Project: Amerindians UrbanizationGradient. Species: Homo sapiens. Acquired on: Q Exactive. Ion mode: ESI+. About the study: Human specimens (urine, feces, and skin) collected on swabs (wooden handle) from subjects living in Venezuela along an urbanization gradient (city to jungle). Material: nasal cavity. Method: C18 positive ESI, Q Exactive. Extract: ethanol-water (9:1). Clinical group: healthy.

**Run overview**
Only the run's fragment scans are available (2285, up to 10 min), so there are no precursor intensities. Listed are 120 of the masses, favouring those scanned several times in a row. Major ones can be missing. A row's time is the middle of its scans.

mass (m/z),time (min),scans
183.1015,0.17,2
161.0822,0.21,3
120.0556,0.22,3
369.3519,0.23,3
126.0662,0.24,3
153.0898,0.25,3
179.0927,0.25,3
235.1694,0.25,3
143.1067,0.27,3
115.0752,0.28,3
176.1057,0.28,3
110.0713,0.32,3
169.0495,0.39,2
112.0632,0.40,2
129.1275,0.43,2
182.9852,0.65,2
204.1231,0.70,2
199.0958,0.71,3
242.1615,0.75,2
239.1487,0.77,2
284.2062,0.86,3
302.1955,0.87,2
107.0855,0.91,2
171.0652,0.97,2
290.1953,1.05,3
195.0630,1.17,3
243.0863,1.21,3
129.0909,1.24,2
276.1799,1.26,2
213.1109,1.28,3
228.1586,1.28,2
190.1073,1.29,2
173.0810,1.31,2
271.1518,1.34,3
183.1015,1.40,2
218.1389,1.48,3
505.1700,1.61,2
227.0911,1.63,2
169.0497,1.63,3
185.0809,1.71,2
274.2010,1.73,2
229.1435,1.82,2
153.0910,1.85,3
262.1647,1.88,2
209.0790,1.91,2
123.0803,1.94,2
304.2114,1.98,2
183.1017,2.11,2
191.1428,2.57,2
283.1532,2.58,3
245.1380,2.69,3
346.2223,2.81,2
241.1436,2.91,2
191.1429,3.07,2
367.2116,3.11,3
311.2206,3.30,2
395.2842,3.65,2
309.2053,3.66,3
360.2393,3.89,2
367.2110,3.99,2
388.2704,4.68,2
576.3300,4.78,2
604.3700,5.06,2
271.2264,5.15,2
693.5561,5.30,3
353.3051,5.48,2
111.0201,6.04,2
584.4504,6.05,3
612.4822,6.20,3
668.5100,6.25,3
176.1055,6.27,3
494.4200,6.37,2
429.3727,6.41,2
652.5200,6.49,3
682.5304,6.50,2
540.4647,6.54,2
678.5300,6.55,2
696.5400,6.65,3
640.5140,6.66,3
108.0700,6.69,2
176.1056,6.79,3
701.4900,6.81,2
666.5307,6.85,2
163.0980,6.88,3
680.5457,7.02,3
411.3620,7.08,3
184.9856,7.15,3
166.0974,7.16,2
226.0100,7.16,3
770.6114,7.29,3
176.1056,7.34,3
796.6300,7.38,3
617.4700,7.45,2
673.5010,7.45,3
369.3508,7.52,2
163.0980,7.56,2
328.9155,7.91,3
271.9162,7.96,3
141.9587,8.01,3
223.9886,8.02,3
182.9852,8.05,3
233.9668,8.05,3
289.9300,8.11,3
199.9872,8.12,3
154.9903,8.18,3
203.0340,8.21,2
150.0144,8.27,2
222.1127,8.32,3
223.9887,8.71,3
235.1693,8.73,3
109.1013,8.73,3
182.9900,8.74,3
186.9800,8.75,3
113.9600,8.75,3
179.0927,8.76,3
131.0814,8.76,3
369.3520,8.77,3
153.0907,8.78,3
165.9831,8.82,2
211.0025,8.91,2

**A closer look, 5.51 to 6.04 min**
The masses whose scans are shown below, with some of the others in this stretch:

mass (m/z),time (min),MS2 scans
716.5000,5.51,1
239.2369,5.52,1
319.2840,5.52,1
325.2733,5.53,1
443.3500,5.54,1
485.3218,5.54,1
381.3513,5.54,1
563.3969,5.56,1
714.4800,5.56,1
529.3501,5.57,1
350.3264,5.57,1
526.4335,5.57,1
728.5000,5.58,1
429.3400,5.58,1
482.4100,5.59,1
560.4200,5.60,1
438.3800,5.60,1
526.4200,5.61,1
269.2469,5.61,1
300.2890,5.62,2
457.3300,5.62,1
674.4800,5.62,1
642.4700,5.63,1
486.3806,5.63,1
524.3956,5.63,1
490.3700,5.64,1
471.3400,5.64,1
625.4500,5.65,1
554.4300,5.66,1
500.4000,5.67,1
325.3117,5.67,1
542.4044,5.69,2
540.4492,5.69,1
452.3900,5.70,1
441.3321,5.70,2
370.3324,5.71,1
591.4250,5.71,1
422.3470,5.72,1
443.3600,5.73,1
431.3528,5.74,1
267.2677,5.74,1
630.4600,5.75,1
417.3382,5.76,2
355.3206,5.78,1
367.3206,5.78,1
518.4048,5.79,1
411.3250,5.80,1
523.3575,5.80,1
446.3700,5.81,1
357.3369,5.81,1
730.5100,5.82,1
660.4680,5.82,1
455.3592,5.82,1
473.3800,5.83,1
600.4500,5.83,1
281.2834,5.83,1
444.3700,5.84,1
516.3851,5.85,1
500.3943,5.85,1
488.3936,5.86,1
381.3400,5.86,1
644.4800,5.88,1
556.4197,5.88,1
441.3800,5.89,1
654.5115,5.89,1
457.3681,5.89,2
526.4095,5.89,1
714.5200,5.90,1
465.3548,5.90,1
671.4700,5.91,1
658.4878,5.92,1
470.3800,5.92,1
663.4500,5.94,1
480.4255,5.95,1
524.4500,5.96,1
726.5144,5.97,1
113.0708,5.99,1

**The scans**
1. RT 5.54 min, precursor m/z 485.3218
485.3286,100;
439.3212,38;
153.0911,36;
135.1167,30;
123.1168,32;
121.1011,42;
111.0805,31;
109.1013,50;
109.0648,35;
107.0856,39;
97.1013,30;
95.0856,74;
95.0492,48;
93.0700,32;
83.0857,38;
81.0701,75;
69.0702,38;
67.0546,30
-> Tentative formulas, best first: C25H45N2O7+ 0.19. By mass alone: 135.1167 C10H15+, 123.1168 C9H15+, 109.1013 C8H13+, 107.0856 C8H11+, 97.1013 C7H13+, 95.0856 C7H11+, 93.0700 C7H9+, 83.0857 C6H11+, 81.0701 C6H9+, 69.0702 C5H9+, 67.0546 C5H7+.

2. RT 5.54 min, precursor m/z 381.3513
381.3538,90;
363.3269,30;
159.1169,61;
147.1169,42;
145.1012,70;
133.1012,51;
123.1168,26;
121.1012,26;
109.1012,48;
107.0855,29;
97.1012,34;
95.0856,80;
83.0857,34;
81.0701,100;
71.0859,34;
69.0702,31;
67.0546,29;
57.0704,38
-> C28H45+; most likely C28H48O2 as [M+H-2H2O]+. No structure assigned. Confidence 0.83. Likely class: Steroids and steroid derivatives.
Assigned peaks:
- m/z 381.3538 precursor
- m/z 159.1169 C12H15+
- m/z 147.1169 C11H15+
- m/z 145.1012 C11H13+
- m/z 123.1168 C9H15+
- m/z 109.1012 C8H13+
- m/z 107.0855 C8H11+
- m/z 97.1012 C7H13+
- m/z 95.0856 C7H11+
- m/z 83.0857 C6H11+
- m/z 81.0701 C6H9+
- m/z 71.0859 C5H11+
- m/z 69.0702 C5H9+
- m/z 67.0546 C5H7+
- m/z 57.0704 C4H9+

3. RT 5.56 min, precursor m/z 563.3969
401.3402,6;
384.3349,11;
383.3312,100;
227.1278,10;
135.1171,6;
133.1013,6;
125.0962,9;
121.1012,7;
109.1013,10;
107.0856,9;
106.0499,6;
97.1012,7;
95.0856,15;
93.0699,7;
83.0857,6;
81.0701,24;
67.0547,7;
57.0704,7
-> Best ion formula, uncertain: C33H55O7+. Confidence 0.51.
Assigned peaks:
- m/z 401.3402 C27H45O2+
- m/z 383.3312 C27H43O+
- m/z 227.1278 C12H19O4+
- m/z 135.1171 C10H15+
- m/z 109.1013 C8H13+
- m/z 107.0856 C8H11+
- m/z 97.1012 C7H13+
- m/z 95.0856 C7H11+
- m/z 93.0699 C7H9+
- m/z 83.0857 C6H11+
- m/z 81.0701 C6H9+
- m/z 67.0547 C5H7+
- m/z 57.0704 C4H9+

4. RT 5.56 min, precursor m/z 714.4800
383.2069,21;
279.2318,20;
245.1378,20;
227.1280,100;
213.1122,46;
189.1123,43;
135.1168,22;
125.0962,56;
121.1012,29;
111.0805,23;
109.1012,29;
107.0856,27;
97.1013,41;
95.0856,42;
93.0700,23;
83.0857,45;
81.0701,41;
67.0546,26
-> Best ion formula, uncertain: C38H68NO11+. Confidence 0.55.
Assigned peaks:
- m/z 383.2069 C20H31O7+
- m/z 279.2318 C18H31O2+
- m/z 245.1378 C12H21O5+
- m/z 227.1280 C12H19O4+
- m/z 213.1122 C11H17O4+
- m/z 189.1123 C9H17O4+
- m/z 135.1168 C10H15+
- m/z 111.0805 C7H11O+
- m/z 109.1012 C8H13+
- m/z 107.0856 C8H11+
- m/z 97.1013 C7H13+
- m/z 95.0856 C7H11+
- m/z 93.0700 C7H9+
- m/z 83.0857 C6H11+
- m/z 81.0701 C6H9+
- m/z 67.0546 C5H7+

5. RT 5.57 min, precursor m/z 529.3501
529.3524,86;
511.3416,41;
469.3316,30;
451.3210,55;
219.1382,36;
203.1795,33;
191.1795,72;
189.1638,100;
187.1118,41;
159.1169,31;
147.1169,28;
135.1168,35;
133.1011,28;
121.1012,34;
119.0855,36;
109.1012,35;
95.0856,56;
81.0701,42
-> C30H50NaO6+; most likely C30H50O6 as [M+Na]+. No structure assigned. This scan alone may not settle the call. Confidence 0.75.
Assigned peaks:
- m/z 529.3524 precursor
- m/z 511.3416 C30H48NaO5+ (loss of H2O)
- m/z 219.1382 C14H19O2+
- m/z 203.1795 C15H23+
- m/z 191.1795 C14H23+
- m/z 189.1638 C14H21+
- m/z 187.1118 C13H15O+
- m/z 159.1169 C12H15+
- m/z 147.1169 C11H15+
- m/z 135.1168 C10H15+
- m/z 119.0855 C9H11+
- m/z 109.1012 C8H13+
- m/z 95.0856 C7H11+
- m/z 81.0701 C6H9+

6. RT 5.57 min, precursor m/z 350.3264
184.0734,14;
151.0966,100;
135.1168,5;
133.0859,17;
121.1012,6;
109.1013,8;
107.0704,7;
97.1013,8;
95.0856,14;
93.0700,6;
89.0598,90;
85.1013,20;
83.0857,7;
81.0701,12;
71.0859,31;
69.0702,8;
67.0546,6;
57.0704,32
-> [M+NH4]+ of C19H40O4; a weak lead is 2-[2-(2-tridecoxyethoxy)ethoxy]ethanol, CCCCCCCCCCCCCOCCOCCOCCO or something close to it. Confidence 0.55. Likely class: Organooxygen compounds.
Assigned peaks:
- m/z 151.0966 C6H15O4+
- m/z 135.1168 C10H15+
- m/z 109.1013 C8H13+
- m/z 107.0704 C4H11O3+
- m/z 97.1013 C7H13+
- m/z 95.0856 C7H11+
- m/z 93.0700 C7H9+
- m/z 85.1013 C6H13+
- m/z 83.0857 C6H11+
- m/z 81.0701 C6H9+
- m/z 71.0859 C5H11+
- m/z 69.0702 C5H9+
- m/z 67.0546 C5H7+
- m/z 57.0704 C4H9+

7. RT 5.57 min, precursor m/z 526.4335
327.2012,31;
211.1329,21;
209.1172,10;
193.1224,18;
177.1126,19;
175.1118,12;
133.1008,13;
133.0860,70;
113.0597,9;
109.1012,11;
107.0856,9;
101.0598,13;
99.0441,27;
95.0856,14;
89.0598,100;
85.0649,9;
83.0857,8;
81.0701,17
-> C27H60NO8+; most likely C27H56O8 as [M+NH4]+. No structure assigned. Confidence 0.85. Likely class: Organooxygen compounds. This scan alone may not settle the call.
Assigned peaks:
- m/z 327.2012 C14H31O8+
- m/z 211.1329 C12H19O3+
- m/z 209.1172 C12H17O3+
- m/z 193.1224 C12H17O2+
- m/z 175.1118 C12H15O+
- m/z 113.0597 C6H9O2+
- m/z 109.1012 C8H13+
- m/z 107.0856 C8H11+
- m/z 101.0598 C5H9O2+
- m/z 99.0441 C5H7O2+
- m/z 95.0856 C7H11+
- m/z 85.0649 C5H9O+
- m/z 83.0857 C6H11+
- m/z 81.0701 C6H9+
Chance of each structure for C27H56O8 [M+NH4]+:
- 15% CCCCCCCCCCCCCOCCOCCOCCOCCOCCOCCOCCO
- 8% CCCCCCCCCCCC(C)OCCOCCOCCOCCOCCOCCOCCO (in silico)
- 77% something else

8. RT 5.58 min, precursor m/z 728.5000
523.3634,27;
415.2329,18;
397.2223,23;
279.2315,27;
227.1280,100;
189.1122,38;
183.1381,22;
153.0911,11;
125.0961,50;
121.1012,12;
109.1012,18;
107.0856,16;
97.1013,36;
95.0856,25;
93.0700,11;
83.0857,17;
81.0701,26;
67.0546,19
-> Tentative formulas, best first: C43H71NO6P+ 0.15. By mass alone: 109.1012 C8H13+, 107.0856 C8H11+, 97.1013 C7H13+, 95.0856 C7H11+, 93.0700 C7H9+, 83.0857 C6H11+, 81.0701 C6H9+, 67.0546 C5H7+.

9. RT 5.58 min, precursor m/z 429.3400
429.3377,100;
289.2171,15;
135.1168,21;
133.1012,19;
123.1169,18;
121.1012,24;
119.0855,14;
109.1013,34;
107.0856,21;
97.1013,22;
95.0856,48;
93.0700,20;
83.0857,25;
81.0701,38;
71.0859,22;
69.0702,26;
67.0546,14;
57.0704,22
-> Tentative formulas, best first: C25H49O3S+ 0.30. By mass alone: 135.1168 C10H15+, 123.1169 C9H15+, 119.0855 C9H11+, 109.1013 C8H13+, 107.0856 C8H11+, 97.1013 C7H13+, 95.0856 C7H11+, 93.0700 C7H9+, 83.0857 C6H11+, 81.0701 C6H9+, 71.0859 C5H11+, 69.0702 C5H9+, 67.0546 C5H7+, 57.0704 C4H9+.

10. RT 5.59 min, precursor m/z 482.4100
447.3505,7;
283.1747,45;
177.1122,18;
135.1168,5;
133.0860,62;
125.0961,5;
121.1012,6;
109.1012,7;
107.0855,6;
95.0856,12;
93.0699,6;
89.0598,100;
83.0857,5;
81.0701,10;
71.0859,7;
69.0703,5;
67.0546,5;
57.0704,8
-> By mass alone: 109.1012 C8H13+, 107.0855 C8H11+, 95.0856 C7H11+, 93.0699 C7H9+, 89.0598 C4H9O2+, 81.0701 C6H9+, 71.0859 C5H11+, 57.0704 C4H9+.

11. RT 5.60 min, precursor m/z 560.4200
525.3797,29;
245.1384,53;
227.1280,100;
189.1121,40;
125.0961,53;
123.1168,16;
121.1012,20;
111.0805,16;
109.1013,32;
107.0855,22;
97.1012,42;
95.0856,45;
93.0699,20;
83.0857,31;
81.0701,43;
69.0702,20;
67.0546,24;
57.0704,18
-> Best ion formula, uncertain: C30H58NO8+.
Assigned peaks:
- m/z 525.3797 C30H53O7+ (loss of H2O + NH3)
- m/z 245.1384 C12H21O5+
- m/z 227.1280 C12H19O4+
- m/z 189.1121 C9H17O4+
- m/z 123.1168 C9H15+
- m/z 111.0805 C7H11O+
- m/z 109.1013 C8H13+
- m/z 107.0855 C8H11+
- m/z 97.1012 C7H13+
- m/z 95.0856 C7H11+
- m/z 93.0699 C7H9+
- m/z 83.0857 C6H11+
- m/z 81.0701 C6H9+
- m/z 69.0702 C5H9+
- m/z 67.0546 C5H7+
- m/z 57.0704 C4H9+

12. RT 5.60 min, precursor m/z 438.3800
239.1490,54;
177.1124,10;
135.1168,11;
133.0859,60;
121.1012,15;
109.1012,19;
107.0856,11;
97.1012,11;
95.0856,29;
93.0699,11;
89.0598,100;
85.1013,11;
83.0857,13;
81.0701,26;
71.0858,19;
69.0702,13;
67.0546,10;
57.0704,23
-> C23H52NO6+; most likely C23H48O6 as [M+NH4]+. No structure assigned. This scan alone may not settle the call. Confidence 0.72.
Assigned peaks:
- m/z 239.1490 C10H23O6+
- m/z 135.1168 C10H15+
- m/z 109.1012 C8H13+
- m/z 107.0856 C8H11+
- m/z 97.1012 C7H13+
- m/z 95.0856 C7H11+
- m/z 93.0699 C7H9+
- m/z 85.1013 C6H13+
- m/z 83.0857 C6H11+
- m/z 81.0701 C6H9+
- m/z 71.0858 C5H11+
- m/z 69.0702 C5H9+
- m/z 67.0546 C5H7+
- m/z 57.0704 C4H9+
Chance of each structure for C23H48O6 [M+NH4]+:
- 20% 2-[2-[2-[2-(2-tridecoxyethoxy)ethoxy]ethoxy]ethoxy]ethanol, CCCCCCCCCCCCCOCCOCCOCCOCCOCCO
- 80% something else

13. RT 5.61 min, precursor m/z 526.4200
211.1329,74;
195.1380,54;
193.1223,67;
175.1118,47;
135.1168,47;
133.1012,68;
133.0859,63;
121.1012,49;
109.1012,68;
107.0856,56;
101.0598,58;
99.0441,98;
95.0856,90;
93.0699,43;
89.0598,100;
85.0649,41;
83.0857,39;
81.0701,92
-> By mass alone: 135.1168 C10H15+, 109.1012 C8H13+, 107.0856 C8H11+, 95.0856 C7H11+, 93.0699 C7H9+, 89.0598 C4H9O2+, 83.0857 C6H11+, 81.0701 C6H9+.

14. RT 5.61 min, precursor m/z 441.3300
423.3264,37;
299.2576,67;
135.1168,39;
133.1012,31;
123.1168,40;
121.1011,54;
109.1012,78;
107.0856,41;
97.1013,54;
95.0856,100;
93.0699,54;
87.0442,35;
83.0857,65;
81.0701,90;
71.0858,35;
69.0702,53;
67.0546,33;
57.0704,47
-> Tentative formulas, best first: C24H45N2O5+ 0.10. By mass alone: 135.1168 C10H15+, 123.1168 C9H15+, 109.1012 C8H13+, 107.0856 C8H11+, 97.1013 C7H13+, 95.0856 C7H11+, 93.0699 C7H9+, 87.0442 C4H7O2+, 83.0857 C6H11+, 81.0701 C6H9+, 71.0858 C5H11+, 69.0702 C5H9+, 67.0546 C5H7+, 57.0704 C4H9+.

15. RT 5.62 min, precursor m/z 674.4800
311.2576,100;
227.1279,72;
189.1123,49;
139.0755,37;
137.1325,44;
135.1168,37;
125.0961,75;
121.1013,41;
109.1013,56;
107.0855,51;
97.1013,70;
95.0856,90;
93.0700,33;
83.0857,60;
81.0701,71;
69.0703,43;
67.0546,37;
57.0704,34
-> Best ion formula, uncertain: C36H68NO10+.
Assigned peaks:
- m/z 311.2576 C19H35O3+
- m/z 227.1279 C12H19O4+
- m/z 189.1123 C9H17O4+
- m/z 139.0755 C8H11O2+
- m/z 137.1325 C10H17+
- m/z 135.1168 C10H15+
- m/z 109.1013 C8H13+
- m/z 107.0855 C8H11+
- m/z 97.1013 C7H13+
- m/z 95.0856 C7H11+
- m/z 93.0700 C7H9+
- m/z 83.0857 C6H11+
- m/z 81.0701 C6H9+
- m/z 69.0703 C5H9+
- m/z 67.0546 C5H7+
- m/z 57.0704 C4H9+

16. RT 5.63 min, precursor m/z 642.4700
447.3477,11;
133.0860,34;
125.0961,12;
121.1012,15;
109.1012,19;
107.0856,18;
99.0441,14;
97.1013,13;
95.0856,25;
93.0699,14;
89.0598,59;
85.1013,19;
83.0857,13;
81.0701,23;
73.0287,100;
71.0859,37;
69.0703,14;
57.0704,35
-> By mass alone: 109.1012 C8H13+, 107.0856 C8H11+, 97.1013 C7H13+, 95.0856 C7H11+, 93.0699 C7H9+, 89.0598 C4H9O2+, 85.1013 C6H13+, 83.0857 C6H11+, 81.0701 C6H9+, 73.0287 C3H5O2+, 71.0859 C5H11+, 69.0703 C5H9+, 57.0704 C4H9+.

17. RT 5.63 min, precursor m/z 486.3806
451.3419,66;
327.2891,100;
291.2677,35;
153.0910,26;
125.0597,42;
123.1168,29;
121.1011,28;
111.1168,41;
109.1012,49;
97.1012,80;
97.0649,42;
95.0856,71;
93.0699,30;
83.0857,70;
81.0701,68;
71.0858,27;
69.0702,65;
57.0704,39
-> Best ion formula, uncertain: C27H52NO6+. Confidence 0.59.
Assigned peaks:
- m/z 451.3419 C27H47O5+ (loss of H2O + NH3)
- m/z 327.2891 C20H39O3+
- m/z 291.2677 C20H35O+
- m/z 153.0910 C9H13O2+
- m/z 125.0597 C7H9O2+
- m/z 123.1168 C9H15+
- m/z 111.1168 C8H15+
- m/z 109.1012 C8H13+
- m/z 97.1012 C7H13+
- m/z 97.0649 C6H9O+
- m/z 95.0856 C7H11+
- m/z 93.0699 C7H9+
- m/z 83.0857 C6H11+
- m/z 81.0701 C6H9+
- m/z 71.0858 C5H11+
- m/z 69.0702 C5H9+
- m/z 57.0704 C4H9+

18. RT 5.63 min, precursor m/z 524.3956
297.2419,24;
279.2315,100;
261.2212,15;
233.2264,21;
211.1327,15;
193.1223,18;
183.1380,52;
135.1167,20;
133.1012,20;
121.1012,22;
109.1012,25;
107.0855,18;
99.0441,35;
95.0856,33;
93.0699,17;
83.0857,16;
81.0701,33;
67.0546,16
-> Comes out with scan 5, and together they fit one molecule, C30H50O6, as [M+Na]+ there and [M+NH4]+ here. The ion is then C30H54NO6+.
Assigned peaks:
- m/z 297.2419 C18H33O3+
- m/z 279.2315 C18H31O2+
- m/z 261.2212 C18H29O+
- m/z 233.2264 C17H29+
- m/z 211.1327 C12H19O3+
- m/z 193.1223 C12H17O2+
- m/z 183.1380 C11H19O2+
- m/z 135.1167 C10H15+
- m/z 109.1012 C8H13+
- m/z 107.0855 C8H11+
- m/z 99.0441 C5H7O2+
- m/z 95.0856 C7H11+
- m/z 93.0699 C7H9+
- m/z 83.0857 C6H11+
- m/z 81.0701 C6H9+
- m/z 67.0546 C5H7+

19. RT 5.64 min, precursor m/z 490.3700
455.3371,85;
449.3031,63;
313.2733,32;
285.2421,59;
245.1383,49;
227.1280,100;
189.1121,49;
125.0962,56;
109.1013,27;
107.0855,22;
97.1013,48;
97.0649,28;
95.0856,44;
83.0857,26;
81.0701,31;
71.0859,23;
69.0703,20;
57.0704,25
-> Best ion formula, uncertain: C26H52NO7+.
Assigned peaks:
- m/z 455.3371 C26H47O6+ (loss of H2O + NH3)
- m/z 313.2733 C19H37O3+
- m/z 285.2421 C17H33O3+
- m/z 245.1383 C12H21O5+
- m/z 227.1280 C12H19O4+
- m/z 189.1121 C9H17O4+
- m/z 109.1013 C8H13+
- m/z 107.0855 C8H11+
- m/z 97.1013 C7H13+
- m/z 97.0649 C6H9O+
- m/z 95.0856 C7H11+
- m/z 83.0857 C6H11+
- m/z 81.0701 C6H9+
- m/z 71.0859 C5H11+
- m/z 69.0703 C5H9+
- m/z 57.0704 C4H9+

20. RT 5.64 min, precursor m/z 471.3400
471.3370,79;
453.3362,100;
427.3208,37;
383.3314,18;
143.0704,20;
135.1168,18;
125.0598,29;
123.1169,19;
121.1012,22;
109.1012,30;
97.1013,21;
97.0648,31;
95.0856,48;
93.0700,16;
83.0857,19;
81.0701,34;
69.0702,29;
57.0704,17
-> By mass alone: 135.1168 C10H15+, 123.1169 C9H15+, 109.1012 C8H13+, 97.1013 C7H13+, 95.0856 C7H11+, 93.0700 C7H9+, 83.0857 C6H11+, 81.0701 C6H9+, 69.0702 C5H9+, 57.0704 C4H9+.

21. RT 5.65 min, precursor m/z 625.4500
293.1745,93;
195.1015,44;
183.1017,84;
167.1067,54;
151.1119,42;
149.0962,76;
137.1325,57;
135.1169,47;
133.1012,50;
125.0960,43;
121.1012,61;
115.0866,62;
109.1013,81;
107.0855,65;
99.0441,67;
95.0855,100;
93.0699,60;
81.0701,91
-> Best ion formula, uncertain: C32H65O11+. Another ion of the same compound would help confirm this. Confidence 0.66.
Assigned peaks:
- m/z 293.1745 C17H25O4+
- m/z 195.1015 C11H15O3+
- m/z 183.1017 C10H15O3+
- m/z 167.1067 C10H15O2+
- m/z 151.1119 C10H15O+
- m/z 137.1325 C10H17+
- m/z 135.1169 C10H15+
- m/z 109.1013 C8H13+
- m/z 107.0855 C8H11+
- m/z 99.0441 C5H7O2+
- m/z 95.0855 C7H11+
- m/z 93.0699 C7H9+
- m/z 81.0701 C6H9+

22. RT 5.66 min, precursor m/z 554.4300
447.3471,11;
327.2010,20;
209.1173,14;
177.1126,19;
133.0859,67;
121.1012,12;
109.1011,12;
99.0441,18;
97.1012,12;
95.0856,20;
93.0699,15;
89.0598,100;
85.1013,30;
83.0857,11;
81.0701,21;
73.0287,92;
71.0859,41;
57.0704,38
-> C28H60NO9+; most likely C28H56O9 as [M+NH4]+. No structure assigned. This scan alone may not settle the call. Confidence 0.73.
Assigned peaks:
- m/z 327.2010 C14H31O8+
- m/z 209.1173 C12H17O3+
- m/z 177.1126 C8H17O4+
- m/z 109.1011 C8H13+
- m/z 99.0441 C5H7O2+
- m/z 97.1012 C7H13+
- m/z 95.0856 C7H11+
- m/z 93.0699 C7H9+
- m/z 89.0598 C4H9O2+
- m/z 85.1013 C6H13+
- m/z 83.0857 C6H11+
- m/z 81.0701 C6H9+
- m/z 73.0287 C3H5O2+
- m/z 71.0859 C5H11+
- m/z 57.0704 C4H9+
Chance of each structure for C28H56O9 [M+NH4]+:
- 18% CCCCCCCCCCCCCC(=O)OCCOCCOCCOCCOCCOCCOCCO
- 82% something else

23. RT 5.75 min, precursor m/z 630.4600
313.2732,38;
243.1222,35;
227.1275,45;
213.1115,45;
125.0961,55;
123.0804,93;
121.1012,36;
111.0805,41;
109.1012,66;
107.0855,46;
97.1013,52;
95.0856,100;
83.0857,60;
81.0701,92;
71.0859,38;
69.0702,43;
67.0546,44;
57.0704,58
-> Tentative formulas, best first: C34H64NO9+ 0.18. By mass alone: 109.1012 C8H13+, 107.0855 C8H11+, 97.1013 C7H13+, 95.0856 C7H11+, 83.0857 C6H11+, 81.0701 C6H9+, 71.0859 C5H11+, 69.0702 C5H9+, 67.0546 C5H7+, 57.0704 C4H9+.

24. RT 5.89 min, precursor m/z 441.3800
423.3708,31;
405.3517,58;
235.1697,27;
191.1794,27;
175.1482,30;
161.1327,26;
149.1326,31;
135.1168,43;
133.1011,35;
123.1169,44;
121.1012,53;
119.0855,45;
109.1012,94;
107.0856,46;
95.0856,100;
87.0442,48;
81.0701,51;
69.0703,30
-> Neutral losses: H2O to 423.3708. By mass alone: 161.1327 C12H17+, 149.1326 C11H17+, 135.1168 C10H15+, 123.1169 C9H15+, 119.0855 C9H11+, 109.1012 C8H13+, 107.0856 C8H11+, 95.0856 C7H11+, 87.0442 C4H7O2+, 81.0701 C6H9+, 69.0703 C5H9+.

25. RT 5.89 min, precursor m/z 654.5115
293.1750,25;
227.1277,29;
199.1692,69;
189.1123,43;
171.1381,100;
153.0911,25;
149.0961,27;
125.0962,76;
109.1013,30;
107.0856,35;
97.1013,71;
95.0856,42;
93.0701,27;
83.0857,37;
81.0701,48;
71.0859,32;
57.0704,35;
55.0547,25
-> Best ion formula, uncertain: C34H72NO10+. This scan alone may not settle the call. Confidence 0.58.
Assigned peaks:
- m/z 293.1750 C17H25O4+
- m/z 227.1277 C12H19O4+
- m/z 199.1692 C12H23O2+
- m/z 189.1123 C9H17O4+
- m/z 171.1381 C10H19O2+
- m/z 153.0911 C9H13O2+
- m/z 109.1013 C8H13+
- m/z 107.0856 C8H11+
- m/z 97.1013 C7H13+
- m/z 95.0856 C7H11+
- m/z 93.0701 C7H9+
- m/z 83.0857 C6H11+
- m/z 81.0701 C6H9+
- m/z 71.0859 C5H11+
- m/z 57.0704 C4H9+
- m/z 55.0547 C4H7+
Chance of each structure for C34H68O10 [M+NH4]+:
- 26% CCCCCCCCCCCCCCCCCC(=O)OCCOCCOCCOCCOCCOCCOCCOCCO
- 74% something else

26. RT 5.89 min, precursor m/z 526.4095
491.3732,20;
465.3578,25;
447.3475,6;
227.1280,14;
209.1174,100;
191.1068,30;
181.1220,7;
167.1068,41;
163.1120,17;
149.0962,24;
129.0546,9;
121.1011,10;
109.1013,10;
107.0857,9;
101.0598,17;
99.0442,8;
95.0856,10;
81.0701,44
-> C30H56NO6+; most likely C30H52O6 as [M+NH4]+. No structure assigned. Confidence 0.78.
Assigned peaks:
- m/z 491.3732 C30H51O5+ (loss of H2O + NH3)
- m/z 465.3578 C28H49O5+ (loss of C2H7NO)
- m/z 447.3475 C28H47O4+
- m/z 227.1280 C12H19O4+
- m/z 209.1174 C12H17O3+
- m/z 191.1068 C12H15O2+
- m/z 181.1220 C11H17O2+
- m/z 167.1068 C10H15O2+
- m/z 163.1120 C11H15O+
- m/z 129.0546 C6H9O3+
- m/z 109.1013 C8H13+
- m/z 107.0857 C8H11+
- m/z 101.0598 C5H9O2+
- m/z 99.0442 C5H7O2+
- m/z 95.0856 C7H11+
- m/z 81.0701 C6H9+

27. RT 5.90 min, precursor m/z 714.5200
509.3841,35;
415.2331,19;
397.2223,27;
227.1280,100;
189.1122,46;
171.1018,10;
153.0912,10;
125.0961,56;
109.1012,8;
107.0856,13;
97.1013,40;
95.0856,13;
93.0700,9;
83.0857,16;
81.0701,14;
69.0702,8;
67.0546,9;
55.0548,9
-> Best ion formula, uncertain: C39H72NO10+.
Assigned peaks:
- m/z 509.3841 C30H53O6+
- m/z 415.2331 C21H35O8+
- m/z 397.2223 C21H33O7+
- m/z 227.1280 C12H19O4+
- m/z 189.1122 C9H17O4+
- m/z 171.1018 C9H15O3+
- m/z 153.0912 C9H13O2+
- m/z 109.1012 C8H13+
- m/z 107.0856 C8H11+
- m/z 97.1013 C7H13+
- m/z 95.0856 C7H11+
- m/z 93.0700 C7H9+
- m/z 83.0857 C6H11+
- m/z 81.0701 C6H9+
- m/z 69.0702 C5H9+
- m/z 67.0546 C5H7+
- m/z 55.0548 C4H7+

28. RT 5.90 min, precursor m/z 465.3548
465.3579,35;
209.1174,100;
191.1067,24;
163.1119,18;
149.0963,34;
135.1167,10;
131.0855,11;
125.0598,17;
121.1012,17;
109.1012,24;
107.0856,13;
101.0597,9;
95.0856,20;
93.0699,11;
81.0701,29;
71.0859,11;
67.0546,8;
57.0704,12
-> Best ion formula, uncertain: C28H49O5+. May be an in-source fragment. Confidence 0.84.
Assigned peaks:
- m/z 465.3579 precursor
- m/z 209.1174 C12H17O3+
- m/z 191.1067 C12H15O2+
- m/z 163.1119 C11H15O+
- m/z 135.1167 C10H15+
- m/z 131.0855 C10H11+
- m/z 125.0598 C7H9O2+
- m/z 109.1012 C8H13+
- m/z 107.0856 C8H11+
- m/z 101.0597 C5H9O2+
- m/z 95.0856 C7H11+
- m/z 93.0699 C7H9+
- m/z 81.0701 C6H9+
- m/z 71.0859 C5H11+
- m/z 67.0546 C5H7+
- m/z 57.0704 C4H9+

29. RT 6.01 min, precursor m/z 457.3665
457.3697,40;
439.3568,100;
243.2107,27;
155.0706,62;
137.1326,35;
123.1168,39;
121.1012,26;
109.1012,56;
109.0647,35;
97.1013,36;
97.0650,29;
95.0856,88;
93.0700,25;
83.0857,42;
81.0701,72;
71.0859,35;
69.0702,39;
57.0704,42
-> C30H49O3+; most likely C30H48O3 as [M+H]+. No structure assigned. Confidence 0.88.
Assigned peaks:
- m/z 457.3697 precursor
- m/z 439.3568 C30H47O2+ (loss of H2O)
- m/z 243.2107 C18H27+
- m/z 155.0706 C8H11O3+
- m/z 137.1326 C10H17+
- m/z 123.1168 C9H15+
- m/z 109.1012 C8H13+
- m/z 109.0647 C7H9O+
- m/z 97.1013 C7H13+
- m/z 97.0650 C6H9O+
- m/z 95.0856 C7H11+
- m/z 93.0700 C7H9+
- m/z 83.0857 C6H11+
- m/z 81.0701 C6H9+
- m/z 71.0859 C5H11+
- m/z 69.0702 C5H9+
- m/z 57.0704 C4H9+

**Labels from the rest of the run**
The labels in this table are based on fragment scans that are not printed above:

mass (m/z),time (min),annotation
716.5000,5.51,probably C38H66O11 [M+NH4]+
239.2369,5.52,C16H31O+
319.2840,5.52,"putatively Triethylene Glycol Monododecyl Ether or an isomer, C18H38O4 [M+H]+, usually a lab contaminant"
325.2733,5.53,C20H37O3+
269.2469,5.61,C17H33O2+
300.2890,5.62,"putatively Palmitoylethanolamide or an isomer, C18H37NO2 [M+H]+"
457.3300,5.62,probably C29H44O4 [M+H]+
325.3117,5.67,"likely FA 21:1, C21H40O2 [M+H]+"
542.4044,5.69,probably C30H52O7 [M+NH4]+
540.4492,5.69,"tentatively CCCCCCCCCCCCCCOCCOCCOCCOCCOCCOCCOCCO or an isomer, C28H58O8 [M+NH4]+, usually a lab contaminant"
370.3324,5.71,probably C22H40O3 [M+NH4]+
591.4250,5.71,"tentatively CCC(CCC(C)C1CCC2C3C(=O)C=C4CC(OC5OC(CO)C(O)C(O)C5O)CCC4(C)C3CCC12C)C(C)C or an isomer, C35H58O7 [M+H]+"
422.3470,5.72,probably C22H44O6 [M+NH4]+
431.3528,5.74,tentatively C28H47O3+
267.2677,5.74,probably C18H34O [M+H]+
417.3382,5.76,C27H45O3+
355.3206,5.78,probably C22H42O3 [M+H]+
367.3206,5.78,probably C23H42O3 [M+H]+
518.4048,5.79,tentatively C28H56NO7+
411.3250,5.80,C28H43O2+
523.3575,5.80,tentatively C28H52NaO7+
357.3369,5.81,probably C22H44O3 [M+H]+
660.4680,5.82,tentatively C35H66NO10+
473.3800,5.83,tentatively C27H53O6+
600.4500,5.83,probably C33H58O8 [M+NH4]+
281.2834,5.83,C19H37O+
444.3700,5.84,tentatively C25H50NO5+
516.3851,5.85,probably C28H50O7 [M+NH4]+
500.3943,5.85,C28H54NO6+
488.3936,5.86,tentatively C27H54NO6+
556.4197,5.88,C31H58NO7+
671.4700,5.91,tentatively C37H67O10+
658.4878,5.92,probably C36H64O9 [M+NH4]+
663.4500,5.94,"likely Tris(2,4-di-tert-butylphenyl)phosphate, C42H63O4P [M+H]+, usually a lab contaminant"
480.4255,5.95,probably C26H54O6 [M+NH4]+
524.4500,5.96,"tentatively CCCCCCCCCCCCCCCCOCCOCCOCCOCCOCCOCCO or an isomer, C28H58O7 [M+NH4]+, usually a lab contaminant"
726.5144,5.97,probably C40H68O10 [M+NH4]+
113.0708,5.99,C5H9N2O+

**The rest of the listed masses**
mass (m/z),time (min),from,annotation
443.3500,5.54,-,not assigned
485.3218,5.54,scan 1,not assigned
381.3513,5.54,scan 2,probably C28H48O2 [M+H-2H2O]+
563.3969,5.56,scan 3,tentatively C33H55O7+
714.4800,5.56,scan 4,tentatively C38H68NO11+
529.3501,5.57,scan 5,probably C30H50O6 [M+Na]+
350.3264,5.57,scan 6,"tentatively 2-[2-(2-tridecoxyethoxy)ethoxy]ethanol or an isomer, C19H40O4 [M+NH4]+, usually a lab contaminant"
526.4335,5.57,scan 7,probably C27H56O8 [M+NH4]+
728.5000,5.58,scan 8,not assigned
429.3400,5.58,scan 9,not assigned
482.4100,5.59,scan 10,not assigned
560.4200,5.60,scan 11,tentatively C30H58NO8+
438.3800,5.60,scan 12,probably C23H48O6 [M+NH4]+
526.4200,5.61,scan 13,not assigned
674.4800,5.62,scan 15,tentatively C36H68NO10+
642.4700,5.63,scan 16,not assigned
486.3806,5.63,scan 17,tentatively C27H52NO6+
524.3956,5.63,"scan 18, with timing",probably [M+NH4]+ of the molecule that gives 529.3501 (C30H50O6)
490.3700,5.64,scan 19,tentatively C26H52NO7+
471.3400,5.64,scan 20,not assigned
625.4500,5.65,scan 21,tentatively C32H65O11+
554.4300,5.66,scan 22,probably C28H56O9 [M+NH4]+
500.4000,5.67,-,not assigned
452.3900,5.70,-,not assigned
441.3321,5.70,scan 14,not assigned
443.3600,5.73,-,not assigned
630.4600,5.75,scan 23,not assigned
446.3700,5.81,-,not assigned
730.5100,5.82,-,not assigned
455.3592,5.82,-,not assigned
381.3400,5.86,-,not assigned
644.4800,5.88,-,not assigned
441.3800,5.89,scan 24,not assigned
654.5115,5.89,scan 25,tentatively C34H72NO10+
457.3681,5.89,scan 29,probably C30H48O3 [M+H]+
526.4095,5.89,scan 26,probably C30H52O6 [M+NH4]+
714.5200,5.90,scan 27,tentatively C39H72NO10+
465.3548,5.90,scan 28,tentatively C28H49O5+
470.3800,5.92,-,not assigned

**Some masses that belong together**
- At 5.57 min, 2 masses probably come from one molecule, C30H50O6: 529.3501 [M+Na]+ and 524.3956 [M+NH4]+.